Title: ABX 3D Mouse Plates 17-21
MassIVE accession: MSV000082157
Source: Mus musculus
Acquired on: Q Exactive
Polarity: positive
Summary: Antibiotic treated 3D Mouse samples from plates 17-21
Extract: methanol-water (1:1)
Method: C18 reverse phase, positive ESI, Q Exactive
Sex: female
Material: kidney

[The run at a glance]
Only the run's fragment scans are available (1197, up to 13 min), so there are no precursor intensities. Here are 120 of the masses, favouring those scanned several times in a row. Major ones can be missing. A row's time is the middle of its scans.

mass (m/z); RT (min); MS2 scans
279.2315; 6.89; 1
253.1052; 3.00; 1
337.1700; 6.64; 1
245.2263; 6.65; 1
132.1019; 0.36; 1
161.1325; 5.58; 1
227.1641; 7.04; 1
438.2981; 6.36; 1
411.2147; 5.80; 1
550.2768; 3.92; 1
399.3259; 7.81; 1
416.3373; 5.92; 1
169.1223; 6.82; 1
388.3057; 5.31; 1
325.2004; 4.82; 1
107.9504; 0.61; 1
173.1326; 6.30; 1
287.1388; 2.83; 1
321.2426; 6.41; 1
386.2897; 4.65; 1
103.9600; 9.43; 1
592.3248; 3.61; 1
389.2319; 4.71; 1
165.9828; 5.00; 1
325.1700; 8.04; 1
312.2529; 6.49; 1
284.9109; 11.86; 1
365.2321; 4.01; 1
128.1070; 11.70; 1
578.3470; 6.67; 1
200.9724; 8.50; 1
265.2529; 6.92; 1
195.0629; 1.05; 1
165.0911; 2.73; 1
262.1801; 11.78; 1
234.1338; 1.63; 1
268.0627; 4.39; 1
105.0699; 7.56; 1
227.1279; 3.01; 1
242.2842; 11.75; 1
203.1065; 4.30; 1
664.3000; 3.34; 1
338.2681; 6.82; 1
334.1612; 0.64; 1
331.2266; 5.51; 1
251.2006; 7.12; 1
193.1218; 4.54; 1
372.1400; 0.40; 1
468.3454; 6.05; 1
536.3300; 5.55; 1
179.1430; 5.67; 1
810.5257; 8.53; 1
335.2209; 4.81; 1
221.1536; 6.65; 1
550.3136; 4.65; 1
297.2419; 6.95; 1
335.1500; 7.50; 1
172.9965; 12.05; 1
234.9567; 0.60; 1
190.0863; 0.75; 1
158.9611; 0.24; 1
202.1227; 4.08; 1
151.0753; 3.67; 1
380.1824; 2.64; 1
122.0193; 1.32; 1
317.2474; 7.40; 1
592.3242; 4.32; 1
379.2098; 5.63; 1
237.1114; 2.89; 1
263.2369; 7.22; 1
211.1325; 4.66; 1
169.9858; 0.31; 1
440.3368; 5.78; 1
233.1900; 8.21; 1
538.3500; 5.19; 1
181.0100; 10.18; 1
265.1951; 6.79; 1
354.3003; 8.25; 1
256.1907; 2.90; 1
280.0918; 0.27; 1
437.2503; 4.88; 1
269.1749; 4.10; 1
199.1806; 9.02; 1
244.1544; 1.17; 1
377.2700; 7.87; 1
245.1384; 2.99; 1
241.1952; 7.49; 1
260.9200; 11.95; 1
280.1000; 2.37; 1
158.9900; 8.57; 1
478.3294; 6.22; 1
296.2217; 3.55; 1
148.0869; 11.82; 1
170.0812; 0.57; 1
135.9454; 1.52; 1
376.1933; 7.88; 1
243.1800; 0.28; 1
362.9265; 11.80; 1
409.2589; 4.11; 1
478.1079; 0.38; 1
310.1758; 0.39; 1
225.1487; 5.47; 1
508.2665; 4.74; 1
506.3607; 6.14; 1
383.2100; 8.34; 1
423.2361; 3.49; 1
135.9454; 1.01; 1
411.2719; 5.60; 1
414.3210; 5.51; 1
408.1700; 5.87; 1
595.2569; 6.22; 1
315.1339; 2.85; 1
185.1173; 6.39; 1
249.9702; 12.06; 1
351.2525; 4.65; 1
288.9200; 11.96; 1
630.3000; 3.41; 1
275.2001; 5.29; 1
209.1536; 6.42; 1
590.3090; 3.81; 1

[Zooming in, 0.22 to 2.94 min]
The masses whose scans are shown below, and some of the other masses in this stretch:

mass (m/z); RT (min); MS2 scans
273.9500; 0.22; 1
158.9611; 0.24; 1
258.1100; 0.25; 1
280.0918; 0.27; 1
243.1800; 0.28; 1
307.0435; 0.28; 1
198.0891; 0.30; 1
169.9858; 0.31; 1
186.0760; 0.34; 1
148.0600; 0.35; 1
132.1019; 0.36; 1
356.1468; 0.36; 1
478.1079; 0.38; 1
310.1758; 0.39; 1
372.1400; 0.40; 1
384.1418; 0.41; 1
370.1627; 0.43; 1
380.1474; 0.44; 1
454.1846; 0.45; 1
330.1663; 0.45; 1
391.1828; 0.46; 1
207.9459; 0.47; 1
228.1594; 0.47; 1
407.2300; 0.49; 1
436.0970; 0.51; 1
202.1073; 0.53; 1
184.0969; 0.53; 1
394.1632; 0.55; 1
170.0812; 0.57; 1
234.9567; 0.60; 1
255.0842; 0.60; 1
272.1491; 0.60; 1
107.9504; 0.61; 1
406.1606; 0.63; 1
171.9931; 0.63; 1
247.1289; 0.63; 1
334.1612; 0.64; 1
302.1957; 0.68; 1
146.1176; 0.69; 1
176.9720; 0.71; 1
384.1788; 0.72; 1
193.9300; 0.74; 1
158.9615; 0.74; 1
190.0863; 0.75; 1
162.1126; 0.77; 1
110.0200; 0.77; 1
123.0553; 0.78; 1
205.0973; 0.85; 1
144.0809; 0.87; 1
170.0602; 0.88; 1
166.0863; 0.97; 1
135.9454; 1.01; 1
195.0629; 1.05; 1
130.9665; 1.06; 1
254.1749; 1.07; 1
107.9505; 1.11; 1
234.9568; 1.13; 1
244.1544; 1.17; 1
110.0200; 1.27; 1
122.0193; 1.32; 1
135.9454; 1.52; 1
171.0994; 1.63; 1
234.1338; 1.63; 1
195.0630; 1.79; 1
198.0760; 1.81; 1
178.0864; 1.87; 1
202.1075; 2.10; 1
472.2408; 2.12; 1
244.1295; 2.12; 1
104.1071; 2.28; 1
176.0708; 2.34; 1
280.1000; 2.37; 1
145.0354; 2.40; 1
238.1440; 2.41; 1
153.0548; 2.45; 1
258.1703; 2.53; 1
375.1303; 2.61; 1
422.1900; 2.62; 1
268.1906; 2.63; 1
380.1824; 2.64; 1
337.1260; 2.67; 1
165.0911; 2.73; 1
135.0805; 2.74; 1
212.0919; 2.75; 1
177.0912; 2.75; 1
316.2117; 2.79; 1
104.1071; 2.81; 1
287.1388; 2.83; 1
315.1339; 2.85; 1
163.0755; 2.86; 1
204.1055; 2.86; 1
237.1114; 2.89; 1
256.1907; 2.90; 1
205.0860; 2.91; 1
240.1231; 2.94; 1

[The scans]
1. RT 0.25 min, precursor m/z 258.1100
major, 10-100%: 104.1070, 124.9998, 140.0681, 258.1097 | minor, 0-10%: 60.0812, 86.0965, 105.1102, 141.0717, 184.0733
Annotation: [M+H]+, C8H20NO6P, C[N+](C)(C)CCOP(=O)([O-])OCC(O)CO, Glycero-3-phosphocholine [level 2].
Peak formulas, by exact mass: 258.1097 = C8H21NO6P+ (precursor); 184.0733 = C5H15NO4P+ (C3H6O2 lost); 124.9998 = C2H6O4P+; 104.1070 = C5H14NO+; 86.0965 = C5H12N+; 60.0812 = C3H10N+

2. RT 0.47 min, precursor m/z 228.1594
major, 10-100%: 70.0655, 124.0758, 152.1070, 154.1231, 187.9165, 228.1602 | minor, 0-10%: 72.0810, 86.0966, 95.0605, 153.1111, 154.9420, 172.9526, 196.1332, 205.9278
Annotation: Ion formula C12H22NO3+; adduct and structure open. Estimated probability 0.93.
Peak formulas, by exact mass: 228.1602 = C12H22NO3+ (precursor); 196.1332 = C11H18NO2+ (CH4O lost); 154.1231 = C9H16NO+ (C3H6O2 lost); 152.1070 = C9H14NO+ (C3H8O2 lost); 124.0758 = C7H10NO+; 86.0966 = C5H12N+; 72.0810 = C4H10N+; 70.0655 = C4H8N+

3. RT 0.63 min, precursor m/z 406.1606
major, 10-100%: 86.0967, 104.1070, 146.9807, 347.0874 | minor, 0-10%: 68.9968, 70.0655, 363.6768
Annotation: A weak lead: LPC 7:1;O, C15H30NO8P, [M+Na]+. Estimated probability 0.87.
Peak formulas, by exact mass: 347.0874 = C12H21NaO8P+ (C3H9N lost); 104.1070 = C5H14NO+; 86.0967 = C5H12N+; 70.0655 = C4H8N+; 68.9968 = C3HO2+

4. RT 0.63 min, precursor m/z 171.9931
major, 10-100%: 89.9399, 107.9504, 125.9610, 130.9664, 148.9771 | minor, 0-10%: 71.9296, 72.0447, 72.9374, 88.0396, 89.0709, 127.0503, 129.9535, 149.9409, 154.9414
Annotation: Likely inorganic or metal-containing ion. Estimated probability 0.80.

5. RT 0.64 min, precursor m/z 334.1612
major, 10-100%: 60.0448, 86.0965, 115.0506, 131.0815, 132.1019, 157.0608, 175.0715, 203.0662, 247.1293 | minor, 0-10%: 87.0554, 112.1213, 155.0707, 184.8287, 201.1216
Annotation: Ion C13H24N3O7+, likely [M+H]+ of C13H23N3O7; structure open. Estimated probability 0.96.
Peak formulas, by exact mass: 247.1293 = C10H19N2O5+ (C3H5NO2 lost); 203.0662 = C7H11N2O5+; 175.0715 = C6H11N2O4+; 157.0608 = C6H9N2O3+; 155.0707 = C8H11O3+; 132.1019 = C6H14NO2+; 131.0815 = C5H11N2O2+; 115.0506 = C4H7N2O2+; 87.0554 = C3H7N2O+; 86.0965 = C5H12N+; 60.0448 = C2H6NO+
Structure candidates for C13H23N3O7 [M+H]+, most likely first: Ser-Asp-Leu, CC(C)CC(NC(=O)C(CC(=O)O)NC(=O)C(N)CO)C(=O)O (0.08); Ser-Asp-Ile, CCC(C)C(NC(=O)C(CC(=O)O)NC(=O)C(N)CO)C(=O)O (0.05); none of these (0.87)

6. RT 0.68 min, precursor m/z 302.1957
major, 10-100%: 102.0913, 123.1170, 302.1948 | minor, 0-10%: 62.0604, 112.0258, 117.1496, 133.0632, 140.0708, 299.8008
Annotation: [M+H]+ of C15H27NO5; best candidate, uncertain: CC1(C)CC(OC(=O)CCC(=O)O)CC(C)(C)N1CCO. Estimated probability 0.63.
Peak formulas, by exact mass: 302.1948 = C15H28NO5+ (precursor); 140.0708 = C7H10NO2+; 123.1170 = C9H15+; 102.0913 = C5H12NO+; 62.0604 = C2H8NO+
Structure candidates for C15H27NO5 [M+H]+, most likely first: CC1(C)CC(OC(=O)CCC(=O)O)CC(C)(C)N1CCO (0.63); CC1(C)CC(O)CC(C)(C)N1CCOC(=O)CCC(=O)O (0.05); CCON1C(C)(C)CC(OC(=O)CCC(=O)O)CC1(C)C (0.04); CC(O)N1C(C)(C)CC(OC(=O)CCC(=O)O)CC1(C)C (0.03); none of these (0.25)

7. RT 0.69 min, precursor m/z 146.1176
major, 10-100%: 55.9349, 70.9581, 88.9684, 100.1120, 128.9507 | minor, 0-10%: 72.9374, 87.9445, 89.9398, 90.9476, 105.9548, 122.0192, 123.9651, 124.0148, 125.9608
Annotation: Ion formula C7H16NO2+; adduct and structure open. Much of the strong signal is not assigned to this ion.

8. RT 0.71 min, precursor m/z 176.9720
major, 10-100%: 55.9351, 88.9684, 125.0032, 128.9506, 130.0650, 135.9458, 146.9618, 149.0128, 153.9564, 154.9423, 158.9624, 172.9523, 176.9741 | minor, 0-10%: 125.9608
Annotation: Likely inorganic or metal-containing ion. Estimated probability 0.80.

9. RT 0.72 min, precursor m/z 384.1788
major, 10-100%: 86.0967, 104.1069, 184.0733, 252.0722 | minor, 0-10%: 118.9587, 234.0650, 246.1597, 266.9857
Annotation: A weak lead: LPC 7:1;O, C15H30NO8P, [M+H]+. Estimated probability 0.83.
Peak formulas, by exact mass: 184.0733 = C5H15NO4P+; 104.1069 = C5H14NO+; 86.0967 = C5H12N+

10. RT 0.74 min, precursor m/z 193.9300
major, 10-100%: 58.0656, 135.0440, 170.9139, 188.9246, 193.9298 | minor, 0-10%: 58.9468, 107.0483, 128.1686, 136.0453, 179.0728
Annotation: Likely inorganic or metal-containing ion. This scan alone may not settle the call. Estimated probability 0.78.

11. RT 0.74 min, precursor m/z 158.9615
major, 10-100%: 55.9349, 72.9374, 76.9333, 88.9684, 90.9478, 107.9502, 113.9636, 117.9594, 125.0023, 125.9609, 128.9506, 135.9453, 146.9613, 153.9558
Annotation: Likely salt cluster ion. Estimated probability 0.80.

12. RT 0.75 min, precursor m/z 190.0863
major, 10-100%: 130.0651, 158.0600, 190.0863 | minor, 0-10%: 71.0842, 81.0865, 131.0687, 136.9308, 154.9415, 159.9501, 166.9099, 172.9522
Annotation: Ion formula C11H12NO2+; adduct and structure open. Estimated probability 0.99.
Peak formulas, by exact mass: 190.0863 = C11H12NO2+ (precursor); 158.0600 = C10H8NO+ (CH4O lost); 130.0651 = C9H8N+ (C2H4O2 lost)
Structure candidates for C11H11NO2 [M+H]+, most likely first: 1-(1H-indol-3-yl)-2-methoxyethanone, COCC(=O)c1c[nH]c2ccccc12 (0.07); Methyl 2-(1H-indol-2-yl)acetate, COC(=O)Cc1cc2ccccc2[nH]1 (0.03); none of these (0.90)

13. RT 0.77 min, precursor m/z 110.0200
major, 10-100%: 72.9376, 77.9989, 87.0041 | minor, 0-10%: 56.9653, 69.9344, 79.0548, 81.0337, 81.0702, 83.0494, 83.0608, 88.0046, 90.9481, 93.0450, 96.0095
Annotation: No confident formula. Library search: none.

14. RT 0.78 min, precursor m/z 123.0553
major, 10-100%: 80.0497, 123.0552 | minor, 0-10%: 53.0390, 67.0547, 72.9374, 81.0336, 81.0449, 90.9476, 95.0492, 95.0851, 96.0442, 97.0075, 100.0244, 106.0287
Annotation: [M+H]+ of C6H6N2O, probably Nicotinamide, NC(=O)c1cccnc1. Estimated probability 0.88. Likely class: Pyridines and derivatives.
Peak formulas, by exact mass: 123.0552 = C6H7N2O+ (precursor); 106.0287 = C6H4NO+ (NH3 lost); 96.0442 = C5H6NO+ (HCN lost); 81.0449 = C4H5N2+ (C2H2O lost); 81.0336 = C5H5O+ (CH2N2 lost); 80.0497 = C5H6N+ (HNCO lost); 67.0547 = C5H7+ (CN2O lost); 53.0390 = C4H5+ (C2H2N2O lost)
Structure candidates for C6H6N2O [M+H]+, most likely first: Nicotinamide, NC(=O)c1cccnc1 (0.88); none of these (0.12)

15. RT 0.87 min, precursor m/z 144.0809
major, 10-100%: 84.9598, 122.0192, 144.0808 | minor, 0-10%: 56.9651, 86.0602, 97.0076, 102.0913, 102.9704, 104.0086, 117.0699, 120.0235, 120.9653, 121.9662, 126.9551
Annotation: Likely inorganic or metal-containing ion. This scan alone may not settle the call. Estimated probability 0.78.

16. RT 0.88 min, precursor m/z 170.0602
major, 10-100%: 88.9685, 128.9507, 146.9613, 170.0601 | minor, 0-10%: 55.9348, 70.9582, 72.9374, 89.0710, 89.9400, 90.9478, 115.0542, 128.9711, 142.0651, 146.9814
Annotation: Ion formula C11H8NO+; adduct and structure open. Much of the strong signal is not assigned to this ion.

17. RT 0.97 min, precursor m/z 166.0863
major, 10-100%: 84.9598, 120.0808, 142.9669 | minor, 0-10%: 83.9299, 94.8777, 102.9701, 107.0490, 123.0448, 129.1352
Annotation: Ion formula C9H12NO2+; adduct and structure open. Much of the strong signal is not assigned to this ion.

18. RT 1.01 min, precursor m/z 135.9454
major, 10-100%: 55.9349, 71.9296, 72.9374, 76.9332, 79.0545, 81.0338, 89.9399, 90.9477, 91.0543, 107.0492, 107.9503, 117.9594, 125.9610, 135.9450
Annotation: Likely inorganic or metal-containing ion. Estimated probability 0.80.

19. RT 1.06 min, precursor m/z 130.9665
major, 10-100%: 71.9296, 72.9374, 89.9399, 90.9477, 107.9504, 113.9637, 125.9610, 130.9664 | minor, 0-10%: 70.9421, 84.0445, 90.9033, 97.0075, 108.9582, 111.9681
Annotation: Likely inorganic or metal-containing ion. Estimated probability 0.80.

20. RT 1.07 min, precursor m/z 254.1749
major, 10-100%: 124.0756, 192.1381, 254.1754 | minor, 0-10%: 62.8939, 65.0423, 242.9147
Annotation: Ion C14H24NO3+, likely [M+H]+ of C14H23NO3; structure open. Estimated probability 0.71.
Peak formulas, by exact mass: 254.1754 = C14H24NO3+ (precursor); 192.1381 = C12H18NO+ (C2H6O2 lost); 124.0756 = C7H10NO+
Structure candidates for C14H23NO3 [M+H]+, most likely first: CC12CCC3(OCCO3)C(C)(C)C1CCNC2=O (0.06); O=C(CCC1OCCO1)C1CC2CCCC(C1)N2 (0.04); CC12CCC3(OCCO3)C(C)(C)C1CCC2=NO (0.03); none of these (0.87)

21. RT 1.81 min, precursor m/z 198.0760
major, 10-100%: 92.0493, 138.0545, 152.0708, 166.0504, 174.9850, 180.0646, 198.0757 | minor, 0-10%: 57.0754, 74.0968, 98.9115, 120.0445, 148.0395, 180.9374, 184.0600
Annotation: Ion C9H12NO4+, likely [M+H]+ of C9H11NO4; structure open. Estimated probability 0.92.
Peak formulas, by exact mass: 198.0757 = C9H12NO4+ (precursor); 184.0600 = C8H10NO4+ (CH2 lost); 166.0504 = C8H8NO3+ (CH4O lost); 152.0708 = C8H10NO2+ (CH2O2 lost); 148.0395 = C8H6NO2+; 138.0545 = C7H8NO2+ (C2H4O2 lost); 120.0445 = C7H6NO+ (C2H6O3 lost); 92.0493 = C6H6N+

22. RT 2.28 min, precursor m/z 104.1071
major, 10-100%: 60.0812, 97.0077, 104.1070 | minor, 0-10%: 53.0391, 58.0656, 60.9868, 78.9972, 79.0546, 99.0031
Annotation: Ion formula C5H14NO+; adduct and structure open. Possibly formed in the source. Estimated probability 1.00.
Peak formulas, by exact mass: 104.1070 = C5H14NO+ (precursor); 60.0812 = C3H10N+ (C2H4O lost); 58.0656 = C3H8N+ (C2H6O lost); 53.0391 = C4H5+

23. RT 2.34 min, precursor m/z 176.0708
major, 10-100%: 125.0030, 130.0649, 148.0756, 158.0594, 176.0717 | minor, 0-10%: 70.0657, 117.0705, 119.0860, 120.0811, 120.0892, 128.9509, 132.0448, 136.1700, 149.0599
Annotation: Ion C10H10NO2+, likely [M+H]+ of C10H9NO2; structure open. Estimated probability 0.91.
Peak formulas, by exact mass: 176.0717 = C10H10NO2+ (precursor); 158.0594 = C10H8NO+ (H2O lost); 149.0599 = C9H9O2+ (HCN lost); 148.0756 = C9H10NO+ (CO lost); 132.0448 = C8H6NO+ (C2H4O lost); 130.0649 = C9H8N+ (CH2O2 lost); 120.0811 = C8H10N+ (C2O2 lost); 117.0705 = C9H9+ (CHNO2 lost)

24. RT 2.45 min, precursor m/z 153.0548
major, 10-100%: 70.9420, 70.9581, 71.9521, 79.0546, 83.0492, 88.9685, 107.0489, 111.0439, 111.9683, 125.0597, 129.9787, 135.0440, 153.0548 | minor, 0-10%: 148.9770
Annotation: Ion formula C8H9O3+; adduct and structure open. Estimated probability 1.00.
Peak formulas, by exact mass: 153.0548 = C8H9O3+ (precursor); 135.0440 = C8H7O2+ (H2O lost); 125.0597 = C7H9O2+ (CO lost); 111.0439 = C6H7O2+ (C2H2O lost); 107.0489 = C7H7O+ (CH2O2 lost); 83.0492 = C5H7O+ (C3H2O2 lost); 79.0546 = C6H7+ (C2H2O3 lost)
Structure candidates for C8H8O3 [M+H]+, most likely first: Ortho-Vanillin, COc1cccc(C=O)c1O (0.07); 4-methyl-5-(2-oxopropylidene)furan-2-one, CC(=O)C=C1OC(=O)C=C1C (0.05); 4-hydroxyphenylacetic acid, O=C(O)Cc1ccc(O)cc1 (0.03); none of these (0.85)

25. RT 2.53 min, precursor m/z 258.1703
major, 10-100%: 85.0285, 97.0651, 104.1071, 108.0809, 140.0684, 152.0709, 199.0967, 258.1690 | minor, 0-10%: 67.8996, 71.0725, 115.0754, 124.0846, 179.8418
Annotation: Ion formula C13H24NO4+; adduct and structure open. Estimated probability 1.00.
Peak formulas, by exact mass: 258.1690 = C13H24NO4+ (precursor); 199.0967 = C10H15O4+ (C3H9N lost); 108.0809 = C7H10N+; 104.1071 = C5H14NO+; 97.0651 = C6H9O+; 85.0285 = C4H5O2+

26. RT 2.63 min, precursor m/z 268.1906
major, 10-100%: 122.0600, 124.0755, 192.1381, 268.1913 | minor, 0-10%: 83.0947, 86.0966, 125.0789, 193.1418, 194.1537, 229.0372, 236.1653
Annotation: Ion formula C15H26NO3+; adduct and structure open. Estimated probability 0.98.
Peak formulas, by exact mass: 268.1913 = C15H26NO3+ (precursor); 236.1653 = C14H22NO2+ (CH4O lost); 194.1537 = C12H20NO+ (C3H6O2 lost); 192.1381 = C12H18NO+ (C3H8O2 lost); 124.0755 = C7H10NO+; 122.0600 = C7H8NO+; 86.0966 = C5H12N+

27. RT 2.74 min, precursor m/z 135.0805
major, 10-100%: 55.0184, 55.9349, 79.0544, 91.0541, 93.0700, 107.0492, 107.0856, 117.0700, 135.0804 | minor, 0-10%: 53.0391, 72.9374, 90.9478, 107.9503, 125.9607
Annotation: Ion formula C9H11O+; adduct and structure open. Estimated probability 1.00.
Peak formulas, by exact mass: 135.0804 = C9H11O+ (precursor); 117.0700 = C9H9+ (H2O lost); 107.0856 = C8H11+ (CO lost); 107.0492 = C7H7O+ (C2H4 lost); 93.0700 = C7H9+ (C2H2O lost); 91.0541 = C7H7+ (C2H4O lost); 79.0544 = C6H7+ (C3H4O lost); 55.0184 = C3H3O+ (C6H8 lost); 53.0391 = C4H5+ (C5H6O lost)

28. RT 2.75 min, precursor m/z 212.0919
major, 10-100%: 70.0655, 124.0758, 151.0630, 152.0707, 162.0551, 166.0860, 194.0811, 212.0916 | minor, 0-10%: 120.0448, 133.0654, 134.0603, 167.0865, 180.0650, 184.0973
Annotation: Ion C10H14NO4+, likely [M+H]+ of C10H13NO4; structure open. Estimated probability 0.96.
Peak formulas, by exact mass: 212.0916 = C10H14NO4+ (precursor); 194.0811 = C10H12NO3+ (H2O lost); 184.0973 = C9H14NO3+ (CO lost); 180.0650 = C9H10NO3+ (CH4O lost); 166.0860 = C9H12NO2+ (CH2O2 lost); 162.0551 = C9H8NO2+; 152.0707 = C8H10NO2+ (C2H4O2 lost); 151.0630 = C8H9NO2+•; 134.0603 = C8H8NO+ (C2H6O3 lost); 133.0654 = C9H9O+ (CH5NO3 lost); 124.0758 = C7H10NO+ (C3H4O3 lost); 120.0448 = C7H6NO+ (C3H8O3 lost); 70.0655 = C4H8N+

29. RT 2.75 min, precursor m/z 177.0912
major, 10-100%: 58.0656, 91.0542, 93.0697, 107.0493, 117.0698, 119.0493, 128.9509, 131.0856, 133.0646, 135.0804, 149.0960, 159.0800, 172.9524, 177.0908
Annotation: Ion formula C11H13O2+; adduct and structure open. Estimated probability 1.00.
Peak formulas, by exact mass: 177.0908 = C11H13O2+ (precursor); 159.0800 = C11H11O+ (H2O lost); 149.0960 = C10H13O+ (CO lost); 135.0804 = C9H11O+ (C2H2O lost); 133.0646 = C9H9O+ (C2H4O lost); 131.0856 = C10H11+ (CH2O2 lost); 119.0493 = C8H7O+ (C3H6O lost); 117.0698 = C9H9+ (C2H4O2 lost); 107.0493 = C7H7O+ (C4H6O lost); 93.0697 = C7H9+ (C4H4O2 lost); 91.0542 = C7H7+ (C4H6O2 lost)

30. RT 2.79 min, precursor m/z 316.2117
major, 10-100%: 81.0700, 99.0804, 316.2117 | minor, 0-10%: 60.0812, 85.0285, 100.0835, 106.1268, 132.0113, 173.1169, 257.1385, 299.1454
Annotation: Ion formula C16H30NO5+; adduct and structure open. Estimated probability 0.99.
Peak formulas, by exact mass: 316.2117 = C16H30NO5+ (precursor); 99.0804 = C6H11O+; 85.0285 = C4H5O2+; 81.0700 = C6H9+; 60.0812 = C3H10N+

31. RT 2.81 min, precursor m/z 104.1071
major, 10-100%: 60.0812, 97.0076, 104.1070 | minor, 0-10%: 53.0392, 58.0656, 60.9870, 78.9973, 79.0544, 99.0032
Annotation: [M]+ of C5H14NO: Choline, C[N+](C)(C)CCO. Estimated probability 0.95.
Peak formulas, by exact mass: 104.1070 = C5H14NO+ (precursor); 60.0812 = C3H10N+ protonated trimethylamine; 58.0656 = C3H8N+ dimethyliminium; 53.0392 = C4H5+
Structure candidates for C5H14NO [M]+, most likely first: Choline, C[N+](C)(C)CCO (0.95); none of these (0.05)

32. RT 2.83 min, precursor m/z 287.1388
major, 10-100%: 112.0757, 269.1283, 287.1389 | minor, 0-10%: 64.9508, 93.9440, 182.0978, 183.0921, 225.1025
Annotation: Ion formula C16H19N2O3+; adduct and structure open. Estimated probability 0.99.
Peak formulas, by exact mass: 287.1389 = C16H19N2O3+ (precursor); 269.1283 = C16H17N2O2+ (H2O lost); 225.1025 = C14H13N2O+ (C2H6O2 lost); 112.0757 = C6H10NO+

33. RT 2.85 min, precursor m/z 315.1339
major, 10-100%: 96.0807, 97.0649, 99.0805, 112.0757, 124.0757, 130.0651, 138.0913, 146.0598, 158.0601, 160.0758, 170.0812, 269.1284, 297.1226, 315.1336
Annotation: Ion C17H19N2O4+, likely [M+H]+ of C17H18N2O4; structure open. Estimated probability 0.86.
Peak formulas, by exact mass: 315.1336 = C17H19N2O4+ (precursor); 297.1226 = C17H17N2O3+ (H2O lost); 269.1284 = C16H17N2O2+ (CH2O2 lost); 170.0812 = C8H12NO3+; 160.0758 = C10H10NO+; 158.0601 = C10H8NO+; 146.0598 = C9H8NO+; 138.0913 = C8H12NO+; 130.0651 = C9H8N+; 124.0757 = C7H10NO+; 112.0757 = C6H10NO+; 99.0805 = C6H11O+; 97.0649 = C6H9O+; 96.0807 = C6H10N+

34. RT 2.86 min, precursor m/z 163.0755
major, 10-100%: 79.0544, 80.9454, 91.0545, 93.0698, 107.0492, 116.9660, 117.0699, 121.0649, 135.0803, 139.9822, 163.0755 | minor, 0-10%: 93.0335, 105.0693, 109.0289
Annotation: Ion formula C10H11O2+; adduct and structure open. Estimated probability 0.93.
Peak formulas, by exact mass: 163.0755 = C10H11O2+ (precursor); 135.0803 = C9H11O+ (CO lost); 121.0649 = C8H9O+ (C2H2O lost); 117.0699 = C9H9+ (CH2O2 lost); 109.0289 = C6H5O2+ (C4H6 lost); 107.0492 = C7H7O+ (C3H4O lost); 105.0693 = C8H9+ (C2H2O2 lost); 93.0698 = C7H9+ (C3H2O2 lost); 93.0335 = C6H5O+ (C4H6O lost); 91.0545 = C7H7+ (C3H4O2 lost); 79.0544 = C6H7+ (C4H4O2 lost)

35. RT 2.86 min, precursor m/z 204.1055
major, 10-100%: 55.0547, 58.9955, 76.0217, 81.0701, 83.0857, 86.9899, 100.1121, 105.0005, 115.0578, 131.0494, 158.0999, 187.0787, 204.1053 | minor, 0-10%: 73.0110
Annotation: Ion C9H18NO2S+, likely [M+H]+ of C9H17NO2S; structure open. Estimated probability 0.99.
Peak formulas, by exact mass: 204.1053 = C9H18NO2S+ (precursor); 187.0787 = C9H15O2S+ (NH3 lost); 158.0999 = C8H16NS+ (CH2O2 lost); 115.0578 = C6H11S+ (C3H7NO2 lost); 105.0005 = C3H5O2S+ (C6H13N lost); 100.1121 = C6H14N+; 86.9899 = C3H3OS+; 83.0857 = C6H11+; 81.0701 = C6H9+; 76.0217 = C2H6NS+; 73.0110 = C3H5S+; 58.9955 = C2H3S+; 55.0547 = C4H7+
Structure candidates for C9H17NO2S [M+H]+, most likely first: 2-pentyl-1,3-thiazolidine-4-carboxylic acid, CCCCCC1NC(C(=O)O)CS1 (0.27); 2-pentan-2-yl-1,3-thiazolidine-4-carboxylic acid, CCCC(C)C1NC(C(=O)O)CS1 (0.12); CC(C)CCC1NC(C(=O)O)CS1 (in silico) (0.04); CCC(C)CC1NC(C(=O)O)CS1 (in silico) (0.03); none of these (0.54)

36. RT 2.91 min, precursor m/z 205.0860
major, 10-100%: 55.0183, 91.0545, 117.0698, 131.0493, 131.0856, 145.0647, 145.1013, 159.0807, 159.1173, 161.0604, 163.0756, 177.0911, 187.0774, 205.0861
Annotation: Ion formula C12H13O3+; adduct and structure open. Estimated probability 1.00.
Peak formulas, by exact mass: 205.0861 = C12H13O3+ (precursor); 177.0911 = C11H13O2+ (CO lost); 163.0756 = C10H11O2+ (C2H2O lost); 161.0604 = C10H9O2+ (C2H4O lost); 159.0807 = C11H11O+ (CH2O2 lost); 145.0647 = C10H9O+ (C2H4O2 lost); 131.0856 = C10H11+ (C2H2O3 lost); 131.0493 = C9H7O+ (C3H6O2 lost); 117.0698 = C9H9+ (C3H4O3 lost); 91.0545 = C7H7+; 55.0183 = C3H3O+

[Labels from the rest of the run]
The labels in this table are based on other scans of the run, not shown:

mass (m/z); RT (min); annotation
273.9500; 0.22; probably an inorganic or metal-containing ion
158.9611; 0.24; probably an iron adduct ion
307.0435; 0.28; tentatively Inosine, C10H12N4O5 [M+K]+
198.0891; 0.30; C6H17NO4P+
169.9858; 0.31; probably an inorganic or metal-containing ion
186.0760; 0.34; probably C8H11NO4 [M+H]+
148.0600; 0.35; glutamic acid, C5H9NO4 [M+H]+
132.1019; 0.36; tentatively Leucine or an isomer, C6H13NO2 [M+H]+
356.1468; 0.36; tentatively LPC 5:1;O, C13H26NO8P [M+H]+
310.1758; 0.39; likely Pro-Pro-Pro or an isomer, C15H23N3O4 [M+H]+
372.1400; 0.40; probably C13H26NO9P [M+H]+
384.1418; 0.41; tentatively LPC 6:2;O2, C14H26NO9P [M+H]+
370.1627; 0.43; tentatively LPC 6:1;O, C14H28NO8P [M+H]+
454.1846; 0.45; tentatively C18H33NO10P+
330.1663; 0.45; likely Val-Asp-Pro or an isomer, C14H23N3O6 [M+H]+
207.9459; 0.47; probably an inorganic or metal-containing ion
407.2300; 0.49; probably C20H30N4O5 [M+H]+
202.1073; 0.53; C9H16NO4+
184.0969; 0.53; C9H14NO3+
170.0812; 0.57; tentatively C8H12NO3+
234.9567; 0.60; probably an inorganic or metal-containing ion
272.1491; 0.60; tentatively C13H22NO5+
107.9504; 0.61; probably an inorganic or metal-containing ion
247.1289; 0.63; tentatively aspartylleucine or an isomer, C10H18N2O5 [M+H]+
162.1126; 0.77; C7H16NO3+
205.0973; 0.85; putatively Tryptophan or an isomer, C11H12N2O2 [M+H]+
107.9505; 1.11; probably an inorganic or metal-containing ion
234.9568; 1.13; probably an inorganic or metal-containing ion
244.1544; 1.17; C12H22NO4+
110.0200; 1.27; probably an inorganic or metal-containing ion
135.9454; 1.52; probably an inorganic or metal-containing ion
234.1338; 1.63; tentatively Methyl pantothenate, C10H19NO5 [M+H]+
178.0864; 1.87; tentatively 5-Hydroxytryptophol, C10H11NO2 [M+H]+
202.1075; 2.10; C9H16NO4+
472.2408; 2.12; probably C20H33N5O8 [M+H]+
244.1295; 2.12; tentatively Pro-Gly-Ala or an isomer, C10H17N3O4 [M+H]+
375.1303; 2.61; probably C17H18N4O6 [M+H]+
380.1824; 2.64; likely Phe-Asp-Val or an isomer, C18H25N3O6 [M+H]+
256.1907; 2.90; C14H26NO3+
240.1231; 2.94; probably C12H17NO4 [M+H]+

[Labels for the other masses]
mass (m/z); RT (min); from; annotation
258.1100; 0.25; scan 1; putatively Glycero-3-phosphocholine, C8H20NO6P [M+H]+
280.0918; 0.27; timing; probably [M+Na]+ of the molecule that gives 258.1100 (putatively Glycero-3-phosphocholine)
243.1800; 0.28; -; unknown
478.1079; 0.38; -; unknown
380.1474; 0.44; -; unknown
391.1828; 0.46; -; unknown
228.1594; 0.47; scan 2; C12H22NO3+
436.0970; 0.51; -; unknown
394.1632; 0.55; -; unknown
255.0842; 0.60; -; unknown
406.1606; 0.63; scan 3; tentatively LPC 7:1;O, C15H30NO8P [M+Na]+
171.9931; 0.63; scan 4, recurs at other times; probably an inorganic or metal-containing ion (perhaps background, or a peak's tail)
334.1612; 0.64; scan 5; probably C13H23N3O7 [M+H]+
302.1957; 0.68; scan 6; tentatively CC1(C)CC(OC(=O)CCC(=O)O)CC(C)(C)N1CCO, C15H27NO5 [M+H]+, usually a lab contaminant
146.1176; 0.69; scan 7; probably C7H16NO2+ (the spectrum may be mixed)
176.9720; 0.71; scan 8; probably an inorganic or metal-containing ion
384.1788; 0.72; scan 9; tentatively LPC 7:1;O, C15H30NO8P [M+H]+
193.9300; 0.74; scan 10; probably an inorganic or metal-containing ion
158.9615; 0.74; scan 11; probably a salt cluster ion
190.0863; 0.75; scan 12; C11H12NO2+
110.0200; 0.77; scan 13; unknown
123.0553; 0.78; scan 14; likely Nicotinamide, C6H6N2O [M+H]+
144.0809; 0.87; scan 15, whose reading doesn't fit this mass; unknown
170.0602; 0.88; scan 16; probably C11H8NO+ (the spectrum may be mixed)
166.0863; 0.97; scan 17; probably C9H12NO2+ (the spectrum may be mixed)
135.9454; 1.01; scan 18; probably an inorganic or metal-containing ion
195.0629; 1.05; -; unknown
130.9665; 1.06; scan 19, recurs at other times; probably an inorganic or metal-containing ion (perhaps background, or a peak's tail)
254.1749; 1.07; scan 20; probably C14H23NO3 [M+H]+
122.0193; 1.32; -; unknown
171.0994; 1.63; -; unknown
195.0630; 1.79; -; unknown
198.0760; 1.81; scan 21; probably C9H11NO4 [M+H]+
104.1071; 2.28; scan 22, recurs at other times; C5H14NO+ (perhaps background, or a peak's tail)
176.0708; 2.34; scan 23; probably C10H9NO2 [M+H]+
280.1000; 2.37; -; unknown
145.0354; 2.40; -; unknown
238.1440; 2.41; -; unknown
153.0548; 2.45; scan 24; C8H9O3+
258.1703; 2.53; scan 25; C13H24NO4+
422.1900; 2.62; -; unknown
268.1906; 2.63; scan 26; C15H26NO3+
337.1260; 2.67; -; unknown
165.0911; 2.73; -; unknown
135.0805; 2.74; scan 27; C9H11O+
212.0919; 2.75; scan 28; probably C10H13NO4 [M+H]+
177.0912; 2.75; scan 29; C11H13O2+
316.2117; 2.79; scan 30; C16H30NO5+
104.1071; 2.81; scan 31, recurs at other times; Choline, C5H14NO [M]+ (perhaps background, or a peak's tail)
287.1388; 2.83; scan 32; C16H19N2O3+
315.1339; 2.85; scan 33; probably C17H18N2O4 [M+H]+
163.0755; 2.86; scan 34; C10H11O2+
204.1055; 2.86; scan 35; probably C9H17NO2S [M+H]+
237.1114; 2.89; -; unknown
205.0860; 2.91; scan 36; C12H13O3+

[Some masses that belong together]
- At 0.25 min, 2 masses probably come from one molecule, putatively Glycero-3-phosphocholine (C8H20NO6P): 258.1100 [M+H]+ and 280.0918 [M+Na]+.